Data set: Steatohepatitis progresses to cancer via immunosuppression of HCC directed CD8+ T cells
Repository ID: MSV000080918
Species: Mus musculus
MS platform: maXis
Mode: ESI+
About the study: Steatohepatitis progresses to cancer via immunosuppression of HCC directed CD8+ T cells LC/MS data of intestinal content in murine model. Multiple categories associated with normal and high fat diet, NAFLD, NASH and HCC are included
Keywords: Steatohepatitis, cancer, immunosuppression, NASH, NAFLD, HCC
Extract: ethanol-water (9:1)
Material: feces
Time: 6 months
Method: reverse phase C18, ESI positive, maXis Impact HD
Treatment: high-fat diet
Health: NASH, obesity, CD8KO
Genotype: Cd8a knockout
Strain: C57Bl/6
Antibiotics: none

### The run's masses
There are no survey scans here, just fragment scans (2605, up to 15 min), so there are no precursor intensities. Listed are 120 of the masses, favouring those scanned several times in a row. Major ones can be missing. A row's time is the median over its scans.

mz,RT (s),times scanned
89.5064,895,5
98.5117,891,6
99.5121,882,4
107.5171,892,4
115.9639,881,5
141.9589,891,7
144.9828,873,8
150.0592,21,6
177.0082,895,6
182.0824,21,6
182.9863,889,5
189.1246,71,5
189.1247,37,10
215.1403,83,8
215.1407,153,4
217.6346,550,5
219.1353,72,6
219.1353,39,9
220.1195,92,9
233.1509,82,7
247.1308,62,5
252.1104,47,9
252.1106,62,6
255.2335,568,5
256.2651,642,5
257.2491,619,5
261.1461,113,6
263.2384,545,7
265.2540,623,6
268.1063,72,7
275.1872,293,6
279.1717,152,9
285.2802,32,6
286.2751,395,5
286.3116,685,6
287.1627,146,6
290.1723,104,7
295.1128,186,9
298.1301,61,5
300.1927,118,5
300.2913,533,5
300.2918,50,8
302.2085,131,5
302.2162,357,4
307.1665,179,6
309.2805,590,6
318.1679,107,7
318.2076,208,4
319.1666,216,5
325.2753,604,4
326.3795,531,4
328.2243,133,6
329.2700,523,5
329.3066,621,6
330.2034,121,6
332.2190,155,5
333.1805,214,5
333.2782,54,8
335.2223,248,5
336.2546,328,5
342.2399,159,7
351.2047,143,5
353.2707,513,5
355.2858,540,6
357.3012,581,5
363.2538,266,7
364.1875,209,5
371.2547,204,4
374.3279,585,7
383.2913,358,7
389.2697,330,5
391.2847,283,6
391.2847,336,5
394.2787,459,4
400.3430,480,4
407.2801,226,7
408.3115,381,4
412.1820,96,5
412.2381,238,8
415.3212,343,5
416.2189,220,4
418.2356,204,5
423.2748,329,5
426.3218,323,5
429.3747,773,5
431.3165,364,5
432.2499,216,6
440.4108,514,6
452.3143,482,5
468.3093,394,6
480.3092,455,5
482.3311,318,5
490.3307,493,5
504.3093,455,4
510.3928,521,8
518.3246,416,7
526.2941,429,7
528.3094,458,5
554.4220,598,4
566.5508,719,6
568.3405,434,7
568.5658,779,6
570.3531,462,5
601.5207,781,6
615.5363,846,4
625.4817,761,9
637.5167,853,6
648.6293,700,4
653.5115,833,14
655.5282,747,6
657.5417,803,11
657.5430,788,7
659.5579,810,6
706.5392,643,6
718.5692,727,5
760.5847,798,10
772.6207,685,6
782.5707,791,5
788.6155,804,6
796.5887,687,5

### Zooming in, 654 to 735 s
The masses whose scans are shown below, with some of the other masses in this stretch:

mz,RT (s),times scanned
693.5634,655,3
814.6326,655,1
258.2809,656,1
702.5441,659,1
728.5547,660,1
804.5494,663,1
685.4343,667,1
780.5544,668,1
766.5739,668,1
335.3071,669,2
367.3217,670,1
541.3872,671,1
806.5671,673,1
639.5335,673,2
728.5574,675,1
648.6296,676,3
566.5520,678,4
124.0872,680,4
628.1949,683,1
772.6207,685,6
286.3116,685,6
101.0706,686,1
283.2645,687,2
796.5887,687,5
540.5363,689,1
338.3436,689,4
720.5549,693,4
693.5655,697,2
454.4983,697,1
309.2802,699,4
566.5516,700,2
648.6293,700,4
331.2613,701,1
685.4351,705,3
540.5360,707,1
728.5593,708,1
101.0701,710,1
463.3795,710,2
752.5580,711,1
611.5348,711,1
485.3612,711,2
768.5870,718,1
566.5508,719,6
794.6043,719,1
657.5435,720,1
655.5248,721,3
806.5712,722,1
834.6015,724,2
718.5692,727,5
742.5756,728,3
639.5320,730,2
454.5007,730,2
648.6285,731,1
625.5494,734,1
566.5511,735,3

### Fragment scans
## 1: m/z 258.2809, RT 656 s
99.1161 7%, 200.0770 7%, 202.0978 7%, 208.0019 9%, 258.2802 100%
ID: Best ion formula, uncertain: C16H36NO+. This scan alone may not settle the call.

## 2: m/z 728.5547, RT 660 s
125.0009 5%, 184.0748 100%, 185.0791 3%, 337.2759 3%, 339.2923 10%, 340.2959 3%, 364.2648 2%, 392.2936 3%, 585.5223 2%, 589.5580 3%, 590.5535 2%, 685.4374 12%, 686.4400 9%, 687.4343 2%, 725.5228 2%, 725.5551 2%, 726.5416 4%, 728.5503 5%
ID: The ion is C41H79NO7P+. Estimated probability 0.98. Class: Glycerophospholipids.
Fragment ions:
  125.0009: C2H6O4P+

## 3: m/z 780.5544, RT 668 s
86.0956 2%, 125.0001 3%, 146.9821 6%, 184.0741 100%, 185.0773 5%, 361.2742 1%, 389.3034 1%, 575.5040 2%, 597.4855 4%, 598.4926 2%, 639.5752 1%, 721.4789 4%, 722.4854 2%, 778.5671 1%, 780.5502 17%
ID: Best ion formula, uncertain: C42H80NNaO8P+. Estimated probability 0.62. Class: Glycerophospholipids.
Fragment ions:
  146.9821: C2H5NaO4P+
  721.4789: C39H71NaO8P+ loss of C3H9N
  780.5502: precursor

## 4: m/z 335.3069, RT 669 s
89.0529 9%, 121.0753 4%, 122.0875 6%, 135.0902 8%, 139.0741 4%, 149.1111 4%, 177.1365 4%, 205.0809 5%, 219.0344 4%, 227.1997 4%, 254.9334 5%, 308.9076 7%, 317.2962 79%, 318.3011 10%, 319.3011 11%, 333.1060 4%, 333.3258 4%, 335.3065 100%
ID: Best ion formula, uncertain: C21H39N2O+. This scan alone may not settle the call. Estimated probability 0.75.
Ranked candidates for C21H38N2O [M+H]+:
  1-(1H-imidazol-2-yl)-2-tetradecylcyclobutan-1-ol, CCCCCCCCCCCCCCC1CCC1(O)c1ncc[nH]1 9%
  1-(1H-imidazol-5-yl)-2-tetradecylcyclobutan-1-ol, CCCCCCCCCCCCCCC1CCC1(O)c1cnc[nH]1 5%
  something else 86%
Fragment ions:
  121.0753: C7H9N2+
  317.2962: C21H37N2+ loss of H2O
  335.3065: precursor

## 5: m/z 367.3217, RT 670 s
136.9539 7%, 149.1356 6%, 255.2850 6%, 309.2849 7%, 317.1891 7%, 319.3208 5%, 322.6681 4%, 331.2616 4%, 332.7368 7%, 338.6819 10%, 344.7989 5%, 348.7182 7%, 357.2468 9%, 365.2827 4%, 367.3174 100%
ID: Best ion formula, uncertain: C21H44NaO3+. This scan alone may not settle the call.

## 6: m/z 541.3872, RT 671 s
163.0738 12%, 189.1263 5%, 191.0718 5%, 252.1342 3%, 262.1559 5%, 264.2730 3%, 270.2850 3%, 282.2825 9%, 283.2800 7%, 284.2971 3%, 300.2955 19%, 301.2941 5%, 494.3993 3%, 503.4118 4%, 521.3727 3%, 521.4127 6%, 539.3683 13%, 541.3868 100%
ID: Best ion formula, uncertain: C34H53O5+. This scan alone may not settle the call.

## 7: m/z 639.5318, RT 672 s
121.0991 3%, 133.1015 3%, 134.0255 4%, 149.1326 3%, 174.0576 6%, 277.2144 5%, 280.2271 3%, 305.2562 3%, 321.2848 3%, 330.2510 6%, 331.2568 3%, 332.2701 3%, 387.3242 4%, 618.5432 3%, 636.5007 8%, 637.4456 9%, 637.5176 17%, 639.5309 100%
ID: Best ion formula, uncertain: C40H72NaO4+. This ion alone may not settle the call.

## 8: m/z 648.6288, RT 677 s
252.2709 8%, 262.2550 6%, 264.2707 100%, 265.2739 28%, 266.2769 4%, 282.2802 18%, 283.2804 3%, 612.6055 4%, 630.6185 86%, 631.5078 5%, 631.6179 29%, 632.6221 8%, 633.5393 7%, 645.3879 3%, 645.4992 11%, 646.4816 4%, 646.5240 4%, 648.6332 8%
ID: Lipid: Cer 18:1;O2/24:1 (C42H81NO3, [M+H]+). Double-bond positions are not determined.
Fragment ions:
  252.2709: C17H34N+
  262.2550: C18H32N+
  264.2707: C18H34N+
  282.2802: C18H36NO+
  630.6185: C42H80NO2+ loss of H2O
  648.6332: precursor

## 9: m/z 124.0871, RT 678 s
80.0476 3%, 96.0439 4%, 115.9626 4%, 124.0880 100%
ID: Best ion formula, uncertain: C6H10N3+. This scan alone may not settle the call.

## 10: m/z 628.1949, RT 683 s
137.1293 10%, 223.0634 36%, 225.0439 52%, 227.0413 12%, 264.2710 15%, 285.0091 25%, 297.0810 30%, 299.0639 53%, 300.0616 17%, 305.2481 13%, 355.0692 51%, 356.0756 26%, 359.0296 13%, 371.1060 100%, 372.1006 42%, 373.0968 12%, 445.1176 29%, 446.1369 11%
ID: Likely siloxane background ion. Estimated probability 0.95.

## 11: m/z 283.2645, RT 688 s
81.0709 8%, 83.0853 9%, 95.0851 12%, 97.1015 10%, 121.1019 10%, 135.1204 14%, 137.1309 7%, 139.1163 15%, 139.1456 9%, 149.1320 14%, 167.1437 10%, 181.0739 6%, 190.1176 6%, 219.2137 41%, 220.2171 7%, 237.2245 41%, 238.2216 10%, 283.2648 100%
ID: Best ion formula, uncertain: C18H35O2+.

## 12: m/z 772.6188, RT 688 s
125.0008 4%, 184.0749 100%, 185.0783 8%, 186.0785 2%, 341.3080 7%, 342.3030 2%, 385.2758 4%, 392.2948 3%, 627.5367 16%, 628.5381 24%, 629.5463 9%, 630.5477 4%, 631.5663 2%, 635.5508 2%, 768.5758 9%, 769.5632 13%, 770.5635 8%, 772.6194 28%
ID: Lipid: PC O-36:2 (C44H86NO7P, [M+H]+).
Fragment ions:
  125.0008: C2H6O4P+
  627.5367: C41H71O4+
  772.6194: precursor

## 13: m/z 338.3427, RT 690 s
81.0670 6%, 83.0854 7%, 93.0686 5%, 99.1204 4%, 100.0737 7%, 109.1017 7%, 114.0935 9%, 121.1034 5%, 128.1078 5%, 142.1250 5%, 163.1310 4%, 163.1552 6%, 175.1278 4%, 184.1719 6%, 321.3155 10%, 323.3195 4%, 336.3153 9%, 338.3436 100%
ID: Best ion formula, uncertain: C22H44NO+.

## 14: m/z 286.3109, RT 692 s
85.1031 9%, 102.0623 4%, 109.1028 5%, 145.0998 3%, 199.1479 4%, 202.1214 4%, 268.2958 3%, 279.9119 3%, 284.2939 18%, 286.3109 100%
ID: Best ion formula, uncertain: C18H40NO+.

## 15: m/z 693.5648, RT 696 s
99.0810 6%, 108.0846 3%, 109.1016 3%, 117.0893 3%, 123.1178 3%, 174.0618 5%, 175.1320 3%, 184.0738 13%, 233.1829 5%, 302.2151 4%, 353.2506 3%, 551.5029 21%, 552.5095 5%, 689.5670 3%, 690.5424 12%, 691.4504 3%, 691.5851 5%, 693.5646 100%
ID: Low-mass fragments fit 123.1178 C9H15+, 109.1016 C8H13+. Formula: undetermined. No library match.

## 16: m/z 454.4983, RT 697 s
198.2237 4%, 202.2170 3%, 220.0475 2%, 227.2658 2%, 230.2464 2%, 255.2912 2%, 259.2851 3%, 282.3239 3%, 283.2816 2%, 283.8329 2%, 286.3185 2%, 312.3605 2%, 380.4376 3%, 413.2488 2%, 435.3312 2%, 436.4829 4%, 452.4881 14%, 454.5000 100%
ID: Best ion formula, uncertain: C30H64NO+.

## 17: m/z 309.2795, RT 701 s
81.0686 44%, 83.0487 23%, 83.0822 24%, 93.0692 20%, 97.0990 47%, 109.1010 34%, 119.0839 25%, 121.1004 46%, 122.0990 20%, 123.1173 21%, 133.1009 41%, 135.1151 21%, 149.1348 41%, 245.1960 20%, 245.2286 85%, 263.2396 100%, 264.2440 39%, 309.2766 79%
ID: Ion C20H37O2+, likely [M+H]+ of C20H36O2; structure open. Estimated probability 0.75.
Fragment ions:
  81.0686: C6H9+
  83.0487: C5H7O+
  93.0692: C7H9+
  109.1010: C8H13+
  121.1004: C9H13+
  123.1173: C9H15+
  133.1009: C10H13+
  245.2286: C18H29+
  263.2396: C18H31O+ loss of C2H6O
  309.2766: precursor

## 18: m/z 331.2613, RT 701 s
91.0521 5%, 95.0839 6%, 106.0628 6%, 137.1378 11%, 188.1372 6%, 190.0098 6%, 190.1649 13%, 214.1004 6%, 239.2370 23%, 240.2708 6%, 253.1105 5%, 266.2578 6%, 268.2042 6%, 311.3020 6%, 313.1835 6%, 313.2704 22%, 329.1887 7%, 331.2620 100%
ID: Comes out with scan 17, and together they fit one molecule, C20H36O2, as [M+H]+ there and [M+Na]+ here. That would make the ion C20H36NaO2+.

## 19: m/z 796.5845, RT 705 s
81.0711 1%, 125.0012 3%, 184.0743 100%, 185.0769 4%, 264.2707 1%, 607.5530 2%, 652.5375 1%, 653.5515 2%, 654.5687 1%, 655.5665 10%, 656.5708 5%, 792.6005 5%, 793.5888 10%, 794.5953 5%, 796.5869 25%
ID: The ion is C45H83NO8P+. Estimated probability 1.00. Class: Glycerophospholipids.
Fragment ions:
  655.5665: C43H75O4+
  796.5869: precursor

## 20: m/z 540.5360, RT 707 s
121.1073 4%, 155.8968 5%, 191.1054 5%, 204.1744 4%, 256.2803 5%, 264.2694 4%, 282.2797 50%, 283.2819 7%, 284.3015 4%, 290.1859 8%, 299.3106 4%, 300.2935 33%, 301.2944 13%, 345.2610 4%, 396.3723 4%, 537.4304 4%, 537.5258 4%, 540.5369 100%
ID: Best ion formula, uncertain: C34H70NO3+.

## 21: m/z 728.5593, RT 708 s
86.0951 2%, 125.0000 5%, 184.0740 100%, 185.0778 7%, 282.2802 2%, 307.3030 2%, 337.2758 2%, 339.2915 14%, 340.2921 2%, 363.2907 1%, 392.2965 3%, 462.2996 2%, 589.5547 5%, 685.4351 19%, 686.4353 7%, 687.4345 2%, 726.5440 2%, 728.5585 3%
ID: The ion is C41H79NO7P+. Estimated probability 0.98. Class: Glycerophospholipids.
Fragment ions:
  125.0000: C2H6O4P+
  184.0740: C5H15NO4P+
  339.2915: C21H39O3+
  589.5547: C39H73O3+
  728.5585: precursor

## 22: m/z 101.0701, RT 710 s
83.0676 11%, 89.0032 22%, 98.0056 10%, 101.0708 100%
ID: The ion is C4H9N2O+. This scan alone may not settle the call.

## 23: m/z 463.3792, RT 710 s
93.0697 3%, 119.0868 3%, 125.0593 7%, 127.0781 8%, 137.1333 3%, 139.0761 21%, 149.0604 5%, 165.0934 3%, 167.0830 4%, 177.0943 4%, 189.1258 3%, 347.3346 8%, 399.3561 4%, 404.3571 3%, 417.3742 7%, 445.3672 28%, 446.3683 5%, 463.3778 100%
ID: Best ion formula, uncertain: C29H51O4+. Estimated probability 0.88.
Fragment ions:
  93.0697: C7H9+
  119.0868: C9H11+
  125.0593: C7H9O2+
  137.1333: C10H17+
  139.0761: C8H11O2+
  149.0604: C9H9O2+
  347.3346: C24H43O+
  417.3742: C28H49O2+ loss of CH2O2
  445.3672: C29H49O3+ loss of H2O
  463.3778: precursor

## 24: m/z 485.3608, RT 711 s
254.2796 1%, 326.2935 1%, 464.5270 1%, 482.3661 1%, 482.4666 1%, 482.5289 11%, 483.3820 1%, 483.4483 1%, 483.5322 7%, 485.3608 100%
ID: Best ion formula, uncertain: C29H50NaO4+. This ion alone may not settle the call.

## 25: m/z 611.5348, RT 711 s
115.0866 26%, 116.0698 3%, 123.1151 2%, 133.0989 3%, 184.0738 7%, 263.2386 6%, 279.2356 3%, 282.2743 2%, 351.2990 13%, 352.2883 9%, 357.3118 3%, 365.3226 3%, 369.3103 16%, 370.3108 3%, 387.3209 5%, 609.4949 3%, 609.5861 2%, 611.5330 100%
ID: Ion C36H71N2O5+, likely [M+H]+ of C36H70N2O5; structure open. Estimated probability 0.98. Class: Carboxylic acids and derivatives.
Ranked candidates for C36H70N2O5 [M+H]+:
  NAOrn 15:0/16:0, CCCCCCCCCCCCCCC(=O)OC(CCCCCCCC)CCCCCCC(=O)NC(CCCN)C(=O)O 10%
  CCCCCCCCCCCCCC(CC(=O)NC(CCCN)C(=O)O)OC(=O)CCCCCCCCCCCC(C)C (in silico) 7%
  CCCCCCCCCCCCCCC(=O)OC(CCCCCCCCCCCCC)CC(=O)NC(CCCN)C(=O)O (in silico) 3%
  something else 80%
Fragment ions:
  115.0866: C5H11N2O+
  116.0698: C5H10NO2+
  133.0989: C5H13N2O2+
  263.2386: C18H31O+
  351.2990: C21H39N2O2+
  352.2883: C21H38NO3+
  357.3118: C20H41N2O3+
  369.3103: C21H41N2O3+
  387.3209: C21H43N2O4+
  611.5330: precursor

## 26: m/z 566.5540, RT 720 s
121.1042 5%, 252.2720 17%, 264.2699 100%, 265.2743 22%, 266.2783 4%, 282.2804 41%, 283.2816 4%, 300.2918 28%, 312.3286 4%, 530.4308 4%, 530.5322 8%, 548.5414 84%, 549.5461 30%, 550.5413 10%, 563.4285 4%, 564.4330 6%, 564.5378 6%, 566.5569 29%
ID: ceramide; Cer 18:1;O2/18:0; C36H71NO3; [M+H]+.
Fragment ions:
  264.2699: C18H34N+
  282.2804: C18H36NO+
  300.2918: C18H38NO2+
  312.3286: C20H42NO+
  530.5322: C36H68NO+ loss of 2 H2O
  548.5414: C36H70NO2+ loss of H2O
  566.5569: precursor

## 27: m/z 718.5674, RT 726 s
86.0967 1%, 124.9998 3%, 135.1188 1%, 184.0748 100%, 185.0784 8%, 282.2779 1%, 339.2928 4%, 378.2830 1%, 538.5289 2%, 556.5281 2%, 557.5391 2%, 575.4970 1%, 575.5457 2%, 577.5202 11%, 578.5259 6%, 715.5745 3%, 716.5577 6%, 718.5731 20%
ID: Ion C40H81NO7P+, likely [M+H]+ of C40H80NO7P; structure open. Estimated probability 0.98. Class: Glycerophospholipids.
Fragment ions:
  577.5202: C37H69O4+
  578.5259: C33H73NO4P+
  718.5731: precursor

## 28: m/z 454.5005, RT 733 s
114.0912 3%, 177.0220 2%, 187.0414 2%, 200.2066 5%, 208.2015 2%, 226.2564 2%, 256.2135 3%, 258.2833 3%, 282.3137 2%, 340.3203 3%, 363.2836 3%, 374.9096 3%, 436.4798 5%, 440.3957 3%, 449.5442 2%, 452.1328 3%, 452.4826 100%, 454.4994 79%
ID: Ranked ion formulas (unconfirmed): C30H64NO+ 0.35. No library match.

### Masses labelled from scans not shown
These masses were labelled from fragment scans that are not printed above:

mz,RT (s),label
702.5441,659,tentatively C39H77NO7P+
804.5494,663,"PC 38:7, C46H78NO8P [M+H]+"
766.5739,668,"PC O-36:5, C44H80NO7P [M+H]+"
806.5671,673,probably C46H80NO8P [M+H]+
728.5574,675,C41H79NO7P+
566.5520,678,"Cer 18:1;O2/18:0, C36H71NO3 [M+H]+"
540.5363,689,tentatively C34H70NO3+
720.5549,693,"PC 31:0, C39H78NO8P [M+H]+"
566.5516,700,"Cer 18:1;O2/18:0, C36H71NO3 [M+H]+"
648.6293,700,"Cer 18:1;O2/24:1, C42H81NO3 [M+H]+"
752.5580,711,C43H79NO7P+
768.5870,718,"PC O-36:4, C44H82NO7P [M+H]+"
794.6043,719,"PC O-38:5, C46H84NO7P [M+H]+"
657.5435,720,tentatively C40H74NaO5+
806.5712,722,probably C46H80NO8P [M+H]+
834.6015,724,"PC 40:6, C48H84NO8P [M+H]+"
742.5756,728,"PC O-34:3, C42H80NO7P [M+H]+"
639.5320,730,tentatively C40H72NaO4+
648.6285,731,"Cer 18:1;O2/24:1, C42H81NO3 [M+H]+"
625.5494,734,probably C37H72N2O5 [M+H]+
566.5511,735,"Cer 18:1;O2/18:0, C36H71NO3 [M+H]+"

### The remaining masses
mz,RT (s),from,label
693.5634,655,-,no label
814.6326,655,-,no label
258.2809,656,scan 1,tentatively C16H36NO+
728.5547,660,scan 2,C41H79NO7P+
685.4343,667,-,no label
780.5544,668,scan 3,tentatively C42H80NNaO8P+
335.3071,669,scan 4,tentatively C21H39N2O+
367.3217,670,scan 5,tentatively C21H44NaO3+
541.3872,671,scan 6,tentatively C34H53O5+
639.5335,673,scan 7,tentatively C40H72NaO4+
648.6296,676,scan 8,"Cer 18:1;O2/24:1, C42H81NO3 [M+H]+"
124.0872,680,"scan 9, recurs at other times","tentatively C6H10N3+ (perhaps background, or a peak's tail)"
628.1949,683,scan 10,probably a siloxane background ion
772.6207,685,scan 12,"PC O-36:2, C44H86NO7P [M+H]+"
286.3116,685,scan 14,tentatively C18H40NO+
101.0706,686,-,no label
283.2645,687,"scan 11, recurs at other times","tentatively C18H35O2+ (perhaps background, or a peak's tail)"
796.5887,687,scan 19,C45H83NO8P+
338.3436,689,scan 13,tentatively C22H44NO+
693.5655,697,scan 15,no label
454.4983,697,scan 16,tentatively C30H64NO+
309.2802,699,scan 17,probably C20H36O2 [M+H]+
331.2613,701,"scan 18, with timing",probably [M+Na]+ of the molecule that gives 309.2802 (C20H36O2)
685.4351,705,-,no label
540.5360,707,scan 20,tentatively C34H70NO3+
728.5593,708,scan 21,C41H79NO7P+
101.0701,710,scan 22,probably C4H9N2O+
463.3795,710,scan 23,tentatively C29H51O4+
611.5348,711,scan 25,probably C36H70N2O5 [M+H]+
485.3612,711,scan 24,tentatively C29H50NaO4+
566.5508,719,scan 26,"Cer 18:1;O2/18:0, C36H71NO3 [M+H]+"
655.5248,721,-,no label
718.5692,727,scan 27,probably C40H80NO7P [M+H]+
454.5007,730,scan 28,no label

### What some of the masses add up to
- At 699 s, 2 masses probably come from one molecule, C20H36O2: 309.2802 [M+H]+ and 331.2613 [M+Na]+.